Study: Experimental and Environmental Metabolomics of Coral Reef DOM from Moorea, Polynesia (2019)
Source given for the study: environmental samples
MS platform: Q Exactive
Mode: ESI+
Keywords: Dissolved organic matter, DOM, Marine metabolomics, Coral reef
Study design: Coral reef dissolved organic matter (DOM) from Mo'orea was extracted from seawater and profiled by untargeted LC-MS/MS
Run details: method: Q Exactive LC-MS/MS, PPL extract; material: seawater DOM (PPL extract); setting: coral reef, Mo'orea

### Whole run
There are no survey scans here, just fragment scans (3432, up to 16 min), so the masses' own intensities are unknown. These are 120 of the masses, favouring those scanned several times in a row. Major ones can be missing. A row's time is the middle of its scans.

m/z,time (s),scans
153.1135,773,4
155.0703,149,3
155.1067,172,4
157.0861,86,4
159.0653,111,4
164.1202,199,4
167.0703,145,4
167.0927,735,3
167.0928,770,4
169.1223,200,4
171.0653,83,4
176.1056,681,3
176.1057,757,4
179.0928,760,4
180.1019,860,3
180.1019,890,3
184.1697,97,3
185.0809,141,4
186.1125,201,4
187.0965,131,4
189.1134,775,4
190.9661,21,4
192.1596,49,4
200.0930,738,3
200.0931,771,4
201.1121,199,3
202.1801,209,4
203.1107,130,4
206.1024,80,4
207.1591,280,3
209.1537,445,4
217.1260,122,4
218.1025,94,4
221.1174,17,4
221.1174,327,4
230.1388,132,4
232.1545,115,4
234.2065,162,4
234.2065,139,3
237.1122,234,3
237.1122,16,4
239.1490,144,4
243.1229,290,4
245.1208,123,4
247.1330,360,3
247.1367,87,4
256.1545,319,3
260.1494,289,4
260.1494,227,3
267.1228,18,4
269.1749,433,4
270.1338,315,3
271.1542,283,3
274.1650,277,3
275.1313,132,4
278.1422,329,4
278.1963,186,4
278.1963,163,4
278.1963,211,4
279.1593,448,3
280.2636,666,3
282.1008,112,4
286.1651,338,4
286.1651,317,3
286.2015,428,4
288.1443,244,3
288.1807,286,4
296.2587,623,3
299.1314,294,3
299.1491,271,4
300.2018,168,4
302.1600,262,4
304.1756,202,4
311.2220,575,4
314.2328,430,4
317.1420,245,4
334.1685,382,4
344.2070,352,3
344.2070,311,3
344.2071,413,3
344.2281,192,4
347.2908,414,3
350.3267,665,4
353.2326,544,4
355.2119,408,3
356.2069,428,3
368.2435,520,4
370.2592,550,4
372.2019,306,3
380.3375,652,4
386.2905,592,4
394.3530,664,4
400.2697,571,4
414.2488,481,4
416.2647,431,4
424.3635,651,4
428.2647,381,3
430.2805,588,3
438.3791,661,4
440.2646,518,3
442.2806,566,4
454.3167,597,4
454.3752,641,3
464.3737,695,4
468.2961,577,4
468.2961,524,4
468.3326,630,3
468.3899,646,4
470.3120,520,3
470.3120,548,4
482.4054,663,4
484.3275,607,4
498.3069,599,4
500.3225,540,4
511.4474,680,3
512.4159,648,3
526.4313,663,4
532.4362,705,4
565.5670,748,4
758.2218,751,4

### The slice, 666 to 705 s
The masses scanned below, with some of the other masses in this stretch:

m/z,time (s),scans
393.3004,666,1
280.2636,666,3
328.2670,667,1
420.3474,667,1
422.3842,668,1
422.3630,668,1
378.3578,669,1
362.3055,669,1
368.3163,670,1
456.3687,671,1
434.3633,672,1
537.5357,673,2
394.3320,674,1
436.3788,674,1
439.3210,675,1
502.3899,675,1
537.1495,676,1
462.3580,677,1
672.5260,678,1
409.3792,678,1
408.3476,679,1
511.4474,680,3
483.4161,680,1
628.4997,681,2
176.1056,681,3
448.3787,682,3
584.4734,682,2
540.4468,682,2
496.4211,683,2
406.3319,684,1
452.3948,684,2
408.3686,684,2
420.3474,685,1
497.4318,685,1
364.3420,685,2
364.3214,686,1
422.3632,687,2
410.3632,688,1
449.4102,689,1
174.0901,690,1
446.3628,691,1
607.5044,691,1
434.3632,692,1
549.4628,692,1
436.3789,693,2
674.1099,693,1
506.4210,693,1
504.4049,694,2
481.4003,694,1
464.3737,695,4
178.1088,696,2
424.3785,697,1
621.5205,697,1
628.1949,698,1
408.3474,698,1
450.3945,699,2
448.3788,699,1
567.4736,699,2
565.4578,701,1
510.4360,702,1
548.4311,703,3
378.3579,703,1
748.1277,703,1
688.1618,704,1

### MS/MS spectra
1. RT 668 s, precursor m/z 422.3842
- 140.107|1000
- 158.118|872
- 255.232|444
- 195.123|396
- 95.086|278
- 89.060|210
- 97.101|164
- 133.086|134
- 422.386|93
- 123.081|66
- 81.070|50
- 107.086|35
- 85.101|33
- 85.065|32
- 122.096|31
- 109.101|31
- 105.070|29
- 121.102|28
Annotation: Ion formula probably C23H52NO5+. Estimated probability 0.55.
Annotated peaks: 81.070 C6H9+; 95.086 C7H11+; 97.101 C7H13+; 158.118 C8H16NO2+; 195.123 C8H19O5+; 422.386 precursor

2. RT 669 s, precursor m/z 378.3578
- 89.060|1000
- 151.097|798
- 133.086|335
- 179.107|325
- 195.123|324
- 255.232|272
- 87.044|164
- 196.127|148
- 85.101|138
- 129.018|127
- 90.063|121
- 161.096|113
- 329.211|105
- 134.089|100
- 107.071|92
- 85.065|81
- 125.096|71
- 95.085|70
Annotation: Likely formula C21H44O4 ([M+NH4]+, ion C21H48NO4+). Estimated probability 0.86.
Annotated peaks: 85.065 C5H9O+; 85.101 C6H13+; 87.044 C4H7O2+; 95.085 C7H11+; 107.071 C4H11O3+; 151.097 C6H15O4+
Possible structures for C21H44O4 [M+NH4]+ (probability): 2-[2-(2-pentadecoxyethoxy)ethoxy]ethanol, CCCCCCCCCCCCCCCOCCOCCOCCO (51%); something else (49%)

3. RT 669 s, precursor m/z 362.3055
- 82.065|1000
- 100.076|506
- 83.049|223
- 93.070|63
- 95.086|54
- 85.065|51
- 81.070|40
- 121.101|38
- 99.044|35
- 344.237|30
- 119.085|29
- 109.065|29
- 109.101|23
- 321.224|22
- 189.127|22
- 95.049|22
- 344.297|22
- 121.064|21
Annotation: Ion formula C23H40NO2+; adduct and structure open. Estimated probability 0.98.
Annotated peaks: 82.065 C5H8N+; 83.049 C5H7O+; 85.065 C5H9O+; 93.070 C7H9+; 95.086 C7H11+; 100.076 C5H10NO+

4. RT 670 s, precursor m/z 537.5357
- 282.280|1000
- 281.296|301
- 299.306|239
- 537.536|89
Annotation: Likely N-[2-(hexadecanoylamino)ethyl]hexadecanamide, CCCCCCCCCCCCCCCC(=O)NCCNC(=O)CCCCCCCCCCCCCCC or a close isomer (C34H68N2O2, [M+H]+). Estimated probability 0.73. Class: Fatty Acyls.
Annotated peaks: 281.296 C18H37N2+; 282.280 C18H36NO+; 299.306 C18H39N2O+; 537.536 precursor

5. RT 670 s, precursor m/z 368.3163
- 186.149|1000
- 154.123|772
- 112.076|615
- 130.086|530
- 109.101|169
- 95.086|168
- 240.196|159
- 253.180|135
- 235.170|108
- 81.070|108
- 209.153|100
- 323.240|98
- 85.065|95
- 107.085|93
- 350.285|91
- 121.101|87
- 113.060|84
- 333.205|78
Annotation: Likely formula C22H41NO3 ([M+H]+, ion C22H42NO3+). Estimated probability 0.84.
Annotated peaks: 81.070 C6H9+; 85.065 C5H9O+; 95.086 C7H11+; 107.085 C8H11+; 109.101 C8H13+; 112.076 C6H10NO+; 113.060 C6H9O2+; 130.086 C6H12NO2+; 154.123 C9H16NO+; 186.149 C10H20NO2+; 209.153 C13H21O2+; 240.196 C14H26NO2+; 253.180 C15H25O3+

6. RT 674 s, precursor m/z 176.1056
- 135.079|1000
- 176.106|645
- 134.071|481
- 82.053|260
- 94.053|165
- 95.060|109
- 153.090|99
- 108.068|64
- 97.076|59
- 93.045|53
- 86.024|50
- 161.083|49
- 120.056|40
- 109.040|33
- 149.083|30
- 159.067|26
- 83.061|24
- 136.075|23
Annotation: Small ions: 134.071 C7H8N3+.

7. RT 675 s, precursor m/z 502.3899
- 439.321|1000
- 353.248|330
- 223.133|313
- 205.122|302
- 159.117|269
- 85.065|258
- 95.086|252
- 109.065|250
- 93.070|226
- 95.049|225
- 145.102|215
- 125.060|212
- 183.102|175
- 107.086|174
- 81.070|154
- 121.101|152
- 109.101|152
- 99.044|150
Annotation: Ion formula probably C31H52NO4+. Estimated probability 0.54.
Annotated peaks: 81.070 C6H9+; 85.065 C5H9O+; 93.070 C7H9+; 95.049 C6H7O+; 95.086 C7H11+; 99.044 C5H7O2+; 107.086 C8H11+; 109.065 C7H9O+; 109.101 C8H13+; 159.117 C12H15+; 183.102 C10H15O3+; 205.122 C13H17O2+; 223.133 C13H19O3+; 439.321 C29H43O3+

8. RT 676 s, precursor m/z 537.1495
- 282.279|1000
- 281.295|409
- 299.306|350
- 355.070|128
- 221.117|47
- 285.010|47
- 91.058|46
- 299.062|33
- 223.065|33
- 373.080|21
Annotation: Reads as siloxane background ion. A better scan would help confirm this. Estimated probability 0.93.

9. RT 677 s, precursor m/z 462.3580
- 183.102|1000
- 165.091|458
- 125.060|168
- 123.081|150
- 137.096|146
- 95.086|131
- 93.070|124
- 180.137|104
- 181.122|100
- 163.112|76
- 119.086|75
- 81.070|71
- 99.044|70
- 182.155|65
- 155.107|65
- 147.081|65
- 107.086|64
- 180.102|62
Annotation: Ion formula probably C28H48NO4+. Estimated probability 0.88.
Annotated peaks: 81.070 C6H9+; 93.070 C7H9+; 95.086 C7H11+; 99.044 C5H7O2+; 107.086 C8H11+; 119.086 C9H11+; 147.081 C10H11O+; 155.107 C9H15O2+; 163.112 C11H15O+; 180.102 C10H14NO2+; 180.137 C11H18NO+; 181.122 C11H17O2+; 182.155 C11H20NO+; 183.102 C10H15O3+

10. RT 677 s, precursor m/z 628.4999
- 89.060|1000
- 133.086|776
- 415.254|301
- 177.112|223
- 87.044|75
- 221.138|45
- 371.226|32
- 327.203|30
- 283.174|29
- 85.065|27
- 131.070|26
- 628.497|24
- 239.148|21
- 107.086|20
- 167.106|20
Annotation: Tentatively CCCCCCCCCCCCCCOCCOCCOCCOCCOCCOCCOCCOCCOCCO or a related isomer (C32H66O10, [M+NH4]+). Estimated probability 0.65. Class: Organooxygen compounds.
Annotated peaks: 87.044 C4H7O2+; 89.060 C4H9O2+; 177.112 C8H17O4+; 221.138 C10H21O5+; 415.254 C18H39O10+; 628.497 precursor

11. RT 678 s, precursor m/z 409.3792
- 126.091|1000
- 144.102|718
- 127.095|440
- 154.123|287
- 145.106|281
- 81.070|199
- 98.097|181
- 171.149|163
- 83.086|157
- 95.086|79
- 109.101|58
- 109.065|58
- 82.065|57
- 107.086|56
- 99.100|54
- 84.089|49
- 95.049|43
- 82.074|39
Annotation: Likely formula C25H48N2O2 ([M+H]+, ion C25H49N2O2+). A better scan would help confirm this. Estimated probability 0.87.
Annotated peaks: 81.070 C6H9+; 82.065 C5H8N+; 83.086 C6H11+; 95.049 C6H7O+; 95.086 C7H11+; 98.097 C6H12N+; 107.086 C8H11+; 109.065 C7H9O+; 109.101 C8H13+; 126.091 C7H12NO+; 144.102 C7H14NO2+; 154.123 C9H16NO+; 171.149 C9H19N2O+

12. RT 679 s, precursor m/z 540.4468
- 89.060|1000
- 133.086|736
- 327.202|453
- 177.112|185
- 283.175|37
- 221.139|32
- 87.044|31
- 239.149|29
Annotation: Tentatively CCCCCCCCCCCCCCOCCOCCOCCOCCOCCOCCOCCO or a related isomer (C28H58O8, [M+NH4]+). Estimated probability 0.60. Class: Organooxygen compounds.
Annotated peaks: 327.202 C14H31O8+

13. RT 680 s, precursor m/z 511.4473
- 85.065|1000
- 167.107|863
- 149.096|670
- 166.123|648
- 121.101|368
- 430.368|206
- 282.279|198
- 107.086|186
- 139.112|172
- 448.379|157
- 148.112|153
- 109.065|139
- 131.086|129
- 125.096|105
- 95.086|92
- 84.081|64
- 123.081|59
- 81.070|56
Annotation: Ion formula probably C30H59N2O4+. Estimated probability 0.65.
Annotated peaks: 81.070 C6H9+; 84.081 C5H10N+; 85.065 C5H9O+; 95.086 C7H11+; 107.086 C8H11+; 109.065 C7H9O+; 131.086 C10H11+; 139.112 C9H15O+; 148.112 C10H14N+; 166.123 C10H16NO+; 282.279 C18H36NO+; 430.368 C28H48NO2+; 448.379 C28H50NO3+

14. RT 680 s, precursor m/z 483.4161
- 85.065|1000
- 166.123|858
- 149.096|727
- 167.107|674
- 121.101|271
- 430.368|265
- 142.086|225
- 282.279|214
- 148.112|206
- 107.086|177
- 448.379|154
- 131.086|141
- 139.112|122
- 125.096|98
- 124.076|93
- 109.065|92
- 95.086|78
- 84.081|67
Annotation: Likely formula C28H51NO4 ([M+NH4]+, ion C28H55N2O4+). Estimated probability 0.79.
Annotated peaks: 84.081 C5H10N+; 85.065 C5H9O+; 95.086 C7H11+; 107.086 C8H11+; 109.065 C7H9O+; 124.076 C7H10NO+; 131.086 C10H11+; 139.112 C9H15O+; 142.086 C7H12NO2+; 148.112 C10H14N+; 166.123 C10H16NO+; 282.279 C18H36NO+; 430.368 C28H48NO2+ loss of 2 H2O + NH3; 448.379 C28H50NO3+ loss of H2O + NH3

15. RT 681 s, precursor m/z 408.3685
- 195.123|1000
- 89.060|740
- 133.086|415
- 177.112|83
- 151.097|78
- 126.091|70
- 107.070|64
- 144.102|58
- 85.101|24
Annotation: Tentatively 2-[2-[2-(2-tetradecoxyethoxy)ethoxy]ethoxy]ethanol, CCCCCCCCCCCCCCOCCOCCOCCOCCO or a related isomer (C22H46O5, [M+NH4]+). Estimated probability 0.64. Class: Organooxygen compounds.
Annotated peaks: 107.070 C4H11O3+; 151.097 C6H15O4+; 195.123 C8H19O5+

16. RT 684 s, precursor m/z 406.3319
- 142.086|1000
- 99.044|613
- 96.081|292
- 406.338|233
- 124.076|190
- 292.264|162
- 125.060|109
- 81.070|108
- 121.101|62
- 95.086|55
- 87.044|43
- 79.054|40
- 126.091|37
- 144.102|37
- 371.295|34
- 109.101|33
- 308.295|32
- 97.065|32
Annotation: Ion formula C25H44NO3+; adduct and structure open. Estimated probability 0.98.
Annotated peaks: 81.070 C6H9+; 87.044 C4H7O2+; 95.086 C7H11+; 96.081 C6H10N+; 99.044 C5H7O2+; 124.076 C7H10NO+; 142.086 C7H12NO2+; 292.264 C19H34NO+

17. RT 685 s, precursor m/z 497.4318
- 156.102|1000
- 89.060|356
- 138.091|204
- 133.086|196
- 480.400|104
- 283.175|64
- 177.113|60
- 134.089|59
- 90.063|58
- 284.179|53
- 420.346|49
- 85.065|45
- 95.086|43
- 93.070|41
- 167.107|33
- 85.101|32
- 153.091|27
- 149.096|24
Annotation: Ion formula probably C29H57N2O4+. Estimated probability 0.58.
Annotated peaks: 85.065 C5H9O+; 93.070 C7H9+; 95.086 C7H11+; 138.091 C8H12NO+; 156.102 C8H14NO2+

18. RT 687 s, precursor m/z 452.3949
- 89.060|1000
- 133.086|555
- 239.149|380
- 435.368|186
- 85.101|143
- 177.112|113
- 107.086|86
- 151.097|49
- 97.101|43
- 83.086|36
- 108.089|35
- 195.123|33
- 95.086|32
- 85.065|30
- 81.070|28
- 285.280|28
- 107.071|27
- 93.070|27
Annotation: Tentatively CCCCCCCCCCCCCCOCCOCCOCCOCCOCCO or a related isomer (C24H50O6, [M+NH4]+). Estimated probability 0.52. Class: Organooxygen compounds.
Annotated peaks: 85.101 C6H13+; 97.101 C7H13+; 107.086 C8H11+; 151.097 C6H15O4+; 239.149 C10H23O6+; 435.368 C24H51O6+ loss of NH3
Possible structures for C24H50O6 [M+NH4]+ (probability): CCCCCCCCCCCCCCOCCOCCOCCOCCOCCO (22%); something else (78%)

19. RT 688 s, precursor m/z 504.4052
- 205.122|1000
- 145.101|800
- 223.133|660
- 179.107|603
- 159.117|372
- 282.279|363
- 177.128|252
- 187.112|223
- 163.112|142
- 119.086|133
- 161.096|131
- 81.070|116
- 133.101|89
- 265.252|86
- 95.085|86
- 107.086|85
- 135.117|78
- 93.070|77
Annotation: Ion formula C31H54NO4+; adduct and structure open. Estimated probability 0.91.
Annotated peaks: 81.070 C6H9+; 93.070 C7H9+; 95.085 C7H11+; 107.086 C8H11+; 119.086 C9H11+; 135.117 C10H15+; 159.117 C12H15+; 161.096 C11H13O+; 163.112 C11H15O+; 177.128 C12H17O+; 179.107 C11H15O2+; 187.112 C13H15O+; 205.122 C13H17O2+; 223.133 C13H19O3+; 265.252 C18H33O+; 282.279 C18H36NO+

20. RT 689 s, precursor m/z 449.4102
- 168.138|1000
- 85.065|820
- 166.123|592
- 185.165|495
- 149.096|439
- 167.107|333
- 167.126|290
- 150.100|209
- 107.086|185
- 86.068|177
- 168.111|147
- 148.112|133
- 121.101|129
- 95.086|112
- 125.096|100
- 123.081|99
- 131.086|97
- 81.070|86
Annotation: Ion formula probably C28H53N2O2+. This ion alone may not settle the call. Estimated probability 0.63.
Annotated peaks: 81.070 C6H9+; 85.065 C5H9O+; 95.086 C7H11+; 107.086 C8H11+; 131.086 C10H11+; 148.112 C10H14N+; 166.123 C10H16NO+; 168.138 C10H18NO+; 185.165 C10H21N2O+

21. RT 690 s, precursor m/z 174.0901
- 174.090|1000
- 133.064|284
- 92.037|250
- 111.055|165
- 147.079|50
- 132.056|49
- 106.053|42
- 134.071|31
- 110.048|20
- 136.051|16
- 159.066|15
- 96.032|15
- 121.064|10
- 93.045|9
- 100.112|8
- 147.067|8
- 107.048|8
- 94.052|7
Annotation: Precursor loses HCN to 147.079. Small ions: 159.066 C8H7N4+, 134.071 C7H8N3+, 132.056 C7H6N3+.

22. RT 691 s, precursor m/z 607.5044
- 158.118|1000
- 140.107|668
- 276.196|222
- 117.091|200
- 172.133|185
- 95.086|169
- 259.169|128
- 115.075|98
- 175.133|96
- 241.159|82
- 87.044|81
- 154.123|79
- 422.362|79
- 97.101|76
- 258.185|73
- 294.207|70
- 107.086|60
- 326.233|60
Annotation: Ion formula probably C36H67N2O5+. A better scan would help confirm this. Estimated probability 0.83.
Annotated peaks: 87.044 C4H7O2+; 95.086 C7H11+; 97.101 C7H13+; 107.086 C8H11+; 115.075 C6H11O2+; 117.091 C6H13O2+; 140.107 C8H14NO+; 154.123 C9H16NO+; 158.118 C8H16NO2+; 172.133 C9H18NO2+; 175.133 C9H19O3+; 241.159 C17H21O+; 258.185 C17H24NO+; 259.169 C17H23O2+; 276.196 C17H26NO2+; 294.207 C17H28NO3+; 326.233 C18H32NO4+; 422.362 C26H48NO3+

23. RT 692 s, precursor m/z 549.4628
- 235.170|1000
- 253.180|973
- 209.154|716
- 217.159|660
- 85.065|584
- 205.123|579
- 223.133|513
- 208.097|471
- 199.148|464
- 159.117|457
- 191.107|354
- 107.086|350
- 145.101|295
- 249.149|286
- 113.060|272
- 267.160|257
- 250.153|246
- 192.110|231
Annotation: Ion formula probably C33H61N2O4+. This ion alone may not settle the call. Estimated probability 0.84.
Annotated peaks: 85.065 C5H9O+; 107.086 C8H11+; 113.060 C6H9O2+; 159.117 C12H15+; 191.107 C12H15O2+; 199.148 C15H19+; 205.123 C13H17O2+; 208.097 C11H14NO3+; 209.154 C13H21O2+; 217.159 C15H21O+; 223.133 C13H19O3+; 235.170 C15H23O2+; 249.149 C15H21O3+; 253.180 C15H25O3+; 267.160 C15H23O4+

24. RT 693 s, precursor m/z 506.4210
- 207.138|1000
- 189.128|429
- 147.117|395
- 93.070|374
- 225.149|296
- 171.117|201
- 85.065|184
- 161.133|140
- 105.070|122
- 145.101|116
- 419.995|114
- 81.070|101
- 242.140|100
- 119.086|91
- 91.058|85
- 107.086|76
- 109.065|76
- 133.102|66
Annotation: Ion formula probably C31H56NO4+. Estimated probability 0.81.
Annotated peaks: 81.070 C6H9+; 85.065 C5H9O+; 93.070 C7H9+; 105.070 C8H9+; 107.086 C8H11+; 109.065 C7H9O+; 119.086 C9H11+; 147.117 C11H15+; 161.133 C12H17+; 171.117 C13H15+; 189.128 C13H17O+; 207.138 C13H19O2+; 225.149 C13H21O3+; 242.140 C12H20NO4+

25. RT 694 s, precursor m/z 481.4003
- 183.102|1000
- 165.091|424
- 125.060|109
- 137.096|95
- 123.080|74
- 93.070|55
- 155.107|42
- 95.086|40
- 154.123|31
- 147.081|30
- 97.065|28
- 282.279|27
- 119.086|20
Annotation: Ion formula probably C28H53N2O4+. This ion alone may not settle the call. Estimated probability 0.89.
Annotated peaks: 93.070 C7H9+; 95.086 C7H11+; 155.107 C9H15O2+; 183.102 C10H15O3+

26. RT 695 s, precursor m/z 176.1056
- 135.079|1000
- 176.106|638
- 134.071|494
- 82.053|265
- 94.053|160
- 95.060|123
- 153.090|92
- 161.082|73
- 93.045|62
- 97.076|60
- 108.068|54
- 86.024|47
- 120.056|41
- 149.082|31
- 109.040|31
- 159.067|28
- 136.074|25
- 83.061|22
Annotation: Small ions: 161.082 C8H9N4+, 134.071 C7H8N3+.

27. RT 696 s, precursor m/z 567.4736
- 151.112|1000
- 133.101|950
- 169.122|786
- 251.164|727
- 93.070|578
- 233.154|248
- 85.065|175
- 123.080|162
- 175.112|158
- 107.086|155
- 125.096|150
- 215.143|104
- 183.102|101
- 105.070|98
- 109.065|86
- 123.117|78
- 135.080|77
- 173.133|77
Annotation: Small ions: 173.133 C13H17+, 169.122 C10H17O2+, 151.112 C10H15O+, 123.117 C9H15+, 109.065 C7H9O+, 107.086 C8H11+, 105.070 C8H9+, 93.070 C7H9+, 85.065 C5H9O+.

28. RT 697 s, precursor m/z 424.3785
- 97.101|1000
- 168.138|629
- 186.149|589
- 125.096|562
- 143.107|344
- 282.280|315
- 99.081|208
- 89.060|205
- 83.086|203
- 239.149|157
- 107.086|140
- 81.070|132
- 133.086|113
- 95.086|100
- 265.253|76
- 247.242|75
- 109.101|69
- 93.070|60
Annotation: Likely formula C26H49NO3 ([M+H]+, ion C26H50NO3+). Estimated probability 0.78.
Annotated peaks: 81.070 C6H9+; 83.086 C6H11+; 93.070 C7H9+; 95.086 C7H11+; 97.101 C7H13+; 99.081 C6H11O+; 107.086 C8H11+; 109.101 C8H13+; 143.107 C8H15O2+; 168.138 C10H18NO+; 186.149 C10H20NO2+; 247.242 C18H31+; 265.253 C18H33O+; 282.280 C18H36NO+

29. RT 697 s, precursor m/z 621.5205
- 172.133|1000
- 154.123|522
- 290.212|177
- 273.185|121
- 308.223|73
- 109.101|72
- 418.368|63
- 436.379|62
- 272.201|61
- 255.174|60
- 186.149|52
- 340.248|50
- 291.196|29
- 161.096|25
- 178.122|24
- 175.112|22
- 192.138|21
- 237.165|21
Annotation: Tentative formulas, best first: C37H69N2O5+ 0.78. Under C37H69N2O5+: fragment formulas: 436.379 C27H50NO3+, 418.368 C27H48NO2+, 340.248 C19H34NO4+, 308.223 C18H30NO3+, 290.212 C18H28NO2+, 273.185 C18H25O2+, 272.201 C18H26NO+, 255.174 C18H23O+, 186.149 C10H20NO2+, 172.133 C9H18NO2+, 154.123 C9H16NO+, 109.101 C8H13+.

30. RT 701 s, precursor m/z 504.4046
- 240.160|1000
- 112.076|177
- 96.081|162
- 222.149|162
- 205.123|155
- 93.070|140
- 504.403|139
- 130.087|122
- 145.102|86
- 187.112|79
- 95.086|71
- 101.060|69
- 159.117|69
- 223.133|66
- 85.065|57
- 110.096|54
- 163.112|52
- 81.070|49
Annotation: Ion formula probably C31H54NO4+. A better scan would help confirm this. Estimated probability 0.81.
Annotated peaks: 81.070 C6H9+; 85.065 C5H9O+; 93.070 C7H9+; 95.086 C7H11+; 101.060 C5H9O2+; 159.117 C12H15+; 163.112 C11H15O+; 187.112 C13H15O+; 205.123 C13H17O2+; 222.149 C13H20NO2+; 223.133 C13H19O3+; 240.160 C13H22NO3+; 504.403 precursor

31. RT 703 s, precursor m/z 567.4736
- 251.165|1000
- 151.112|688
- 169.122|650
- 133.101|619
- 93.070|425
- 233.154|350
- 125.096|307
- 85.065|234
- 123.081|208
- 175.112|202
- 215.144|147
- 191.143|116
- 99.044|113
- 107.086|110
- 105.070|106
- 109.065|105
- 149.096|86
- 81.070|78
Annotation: Small ions: 169.122 C10H17O2+, 151.112 C10H15O+, 109.065 C7H9O+, 107.086 C8H11+, 105.070 C8H9+, 99.044 C5H7O2+, 93.070 C7H9+, 85.065 C5H9O+, 81.070 C6H9+.

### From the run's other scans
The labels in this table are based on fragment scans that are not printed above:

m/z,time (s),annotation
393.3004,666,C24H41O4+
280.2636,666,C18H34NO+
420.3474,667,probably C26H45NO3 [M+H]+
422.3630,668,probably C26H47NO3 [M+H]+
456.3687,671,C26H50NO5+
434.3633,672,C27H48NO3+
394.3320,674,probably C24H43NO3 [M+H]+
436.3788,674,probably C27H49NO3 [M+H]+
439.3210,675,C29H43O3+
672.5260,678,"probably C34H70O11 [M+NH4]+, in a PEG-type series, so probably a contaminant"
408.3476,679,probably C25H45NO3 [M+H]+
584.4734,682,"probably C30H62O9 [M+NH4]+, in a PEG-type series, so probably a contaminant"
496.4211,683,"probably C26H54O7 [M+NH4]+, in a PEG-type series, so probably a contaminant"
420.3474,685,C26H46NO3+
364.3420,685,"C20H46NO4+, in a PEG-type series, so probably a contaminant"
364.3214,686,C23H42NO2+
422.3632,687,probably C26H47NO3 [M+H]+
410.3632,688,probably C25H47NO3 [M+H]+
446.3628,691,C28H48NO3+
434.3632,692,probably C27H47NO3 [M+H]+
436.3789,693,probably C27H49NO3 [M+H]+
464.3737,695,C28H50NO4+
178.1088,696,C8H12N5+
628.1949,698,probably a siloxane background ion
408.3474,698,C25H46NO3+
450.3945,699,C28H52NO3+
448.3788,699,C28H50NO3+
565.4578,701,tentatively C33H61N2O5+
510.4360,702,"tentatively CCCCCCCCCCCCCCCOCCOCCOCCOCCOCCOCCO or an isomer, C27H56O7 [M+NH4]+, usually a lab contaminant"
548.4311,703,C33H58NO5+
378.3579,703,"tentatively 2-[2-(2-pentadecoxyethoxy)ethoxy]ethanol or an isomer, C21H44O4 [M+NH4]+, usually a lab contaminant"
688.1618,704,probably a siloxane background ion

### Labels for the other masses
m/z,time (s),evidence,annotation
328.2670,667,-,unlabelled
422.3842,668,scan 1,tentatively C23H52NO5+
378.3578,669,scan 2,probably C21H44O4 [M+NH4]+
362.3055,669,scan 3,C23H40NO2+
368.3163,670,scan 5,probably C22H41NO3 [M+H]+
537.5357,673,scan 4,"likely N-[2-(hexadecanoylamino)ethyl]hexadecanamide or an isomer, C34H68N2O2 [M+H]+, usually a lab contaminant"
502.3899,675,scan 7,tentatively C31H52NO4+
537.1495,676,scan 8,probably a siloxane background ion
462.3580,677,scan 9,tentatively C28H48NO4+
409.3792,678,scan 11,probably C25H48N2O2 [M+H]+
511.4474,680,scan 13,tentatively C30H59N2O4+
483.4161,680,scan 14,probably C28H51NO4 [M+NH4]+
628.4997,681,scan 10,"tentatively CCCCCCCCCCCCCCOCCOCCOCCOCCOCCOCCOCCOCCOCCO or an isomer, C32H66O10 [M+NH4]+, usually a lab contaminant"
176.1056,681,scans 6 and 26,unlabelled
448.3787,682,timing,probably [M+H-H2O]+ of the molecule that gives 483.4161 (C28H51NO4)
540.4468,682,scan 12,"tentatively CCCCCCCCCCCCCCOCCOCCOCCOCCOCCOCCOCCO or an isomer, C28H58O8 [M+NH4]+, usually a lab contaminant"
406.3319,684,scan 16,C25H44NO3+
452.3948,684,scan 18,"tentatively CCCCCCCCCCCCCCOCCOCCOCCOCCOCCO or an isomer, C24H50O6 [M+NH4]+, usually a lab contaminant"
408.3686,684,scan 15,"tentatively 2-[2-[2-(2-tetradecoxyethoxy)ethoxy]ethoxy]ethanol or an isomer, C22H46O5 [M+NH4]+, usually a lab contaminant"
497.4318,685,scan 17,tentatively C29H57N2O4+
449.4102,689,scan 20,tentatively C28H53N2O2+
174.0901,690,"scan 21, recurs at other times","unlabelled (perhaps background, or a peak's tail)"
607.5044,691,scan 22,tentatively C36H67N2O5+
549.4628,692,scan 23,tentatively C33H61N2O4+
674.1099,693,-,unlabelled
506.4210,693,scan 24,tentatively C31H56NO4+
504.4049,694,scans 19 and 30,C31H54NO4+
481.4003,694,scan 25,tentatively C28H53N2O4+
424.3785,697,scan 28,probably C26H49NO3 [M+H]+
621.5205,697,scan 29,unlabelled
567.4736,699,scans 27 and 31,unlabelled
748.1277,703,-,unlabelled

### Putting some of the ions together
- At 680 s, 2 masses probably come from one molecule, C28H51NO4: 483.4161 [M+NH4]+ and 448.3787 [M+H-H2O]+.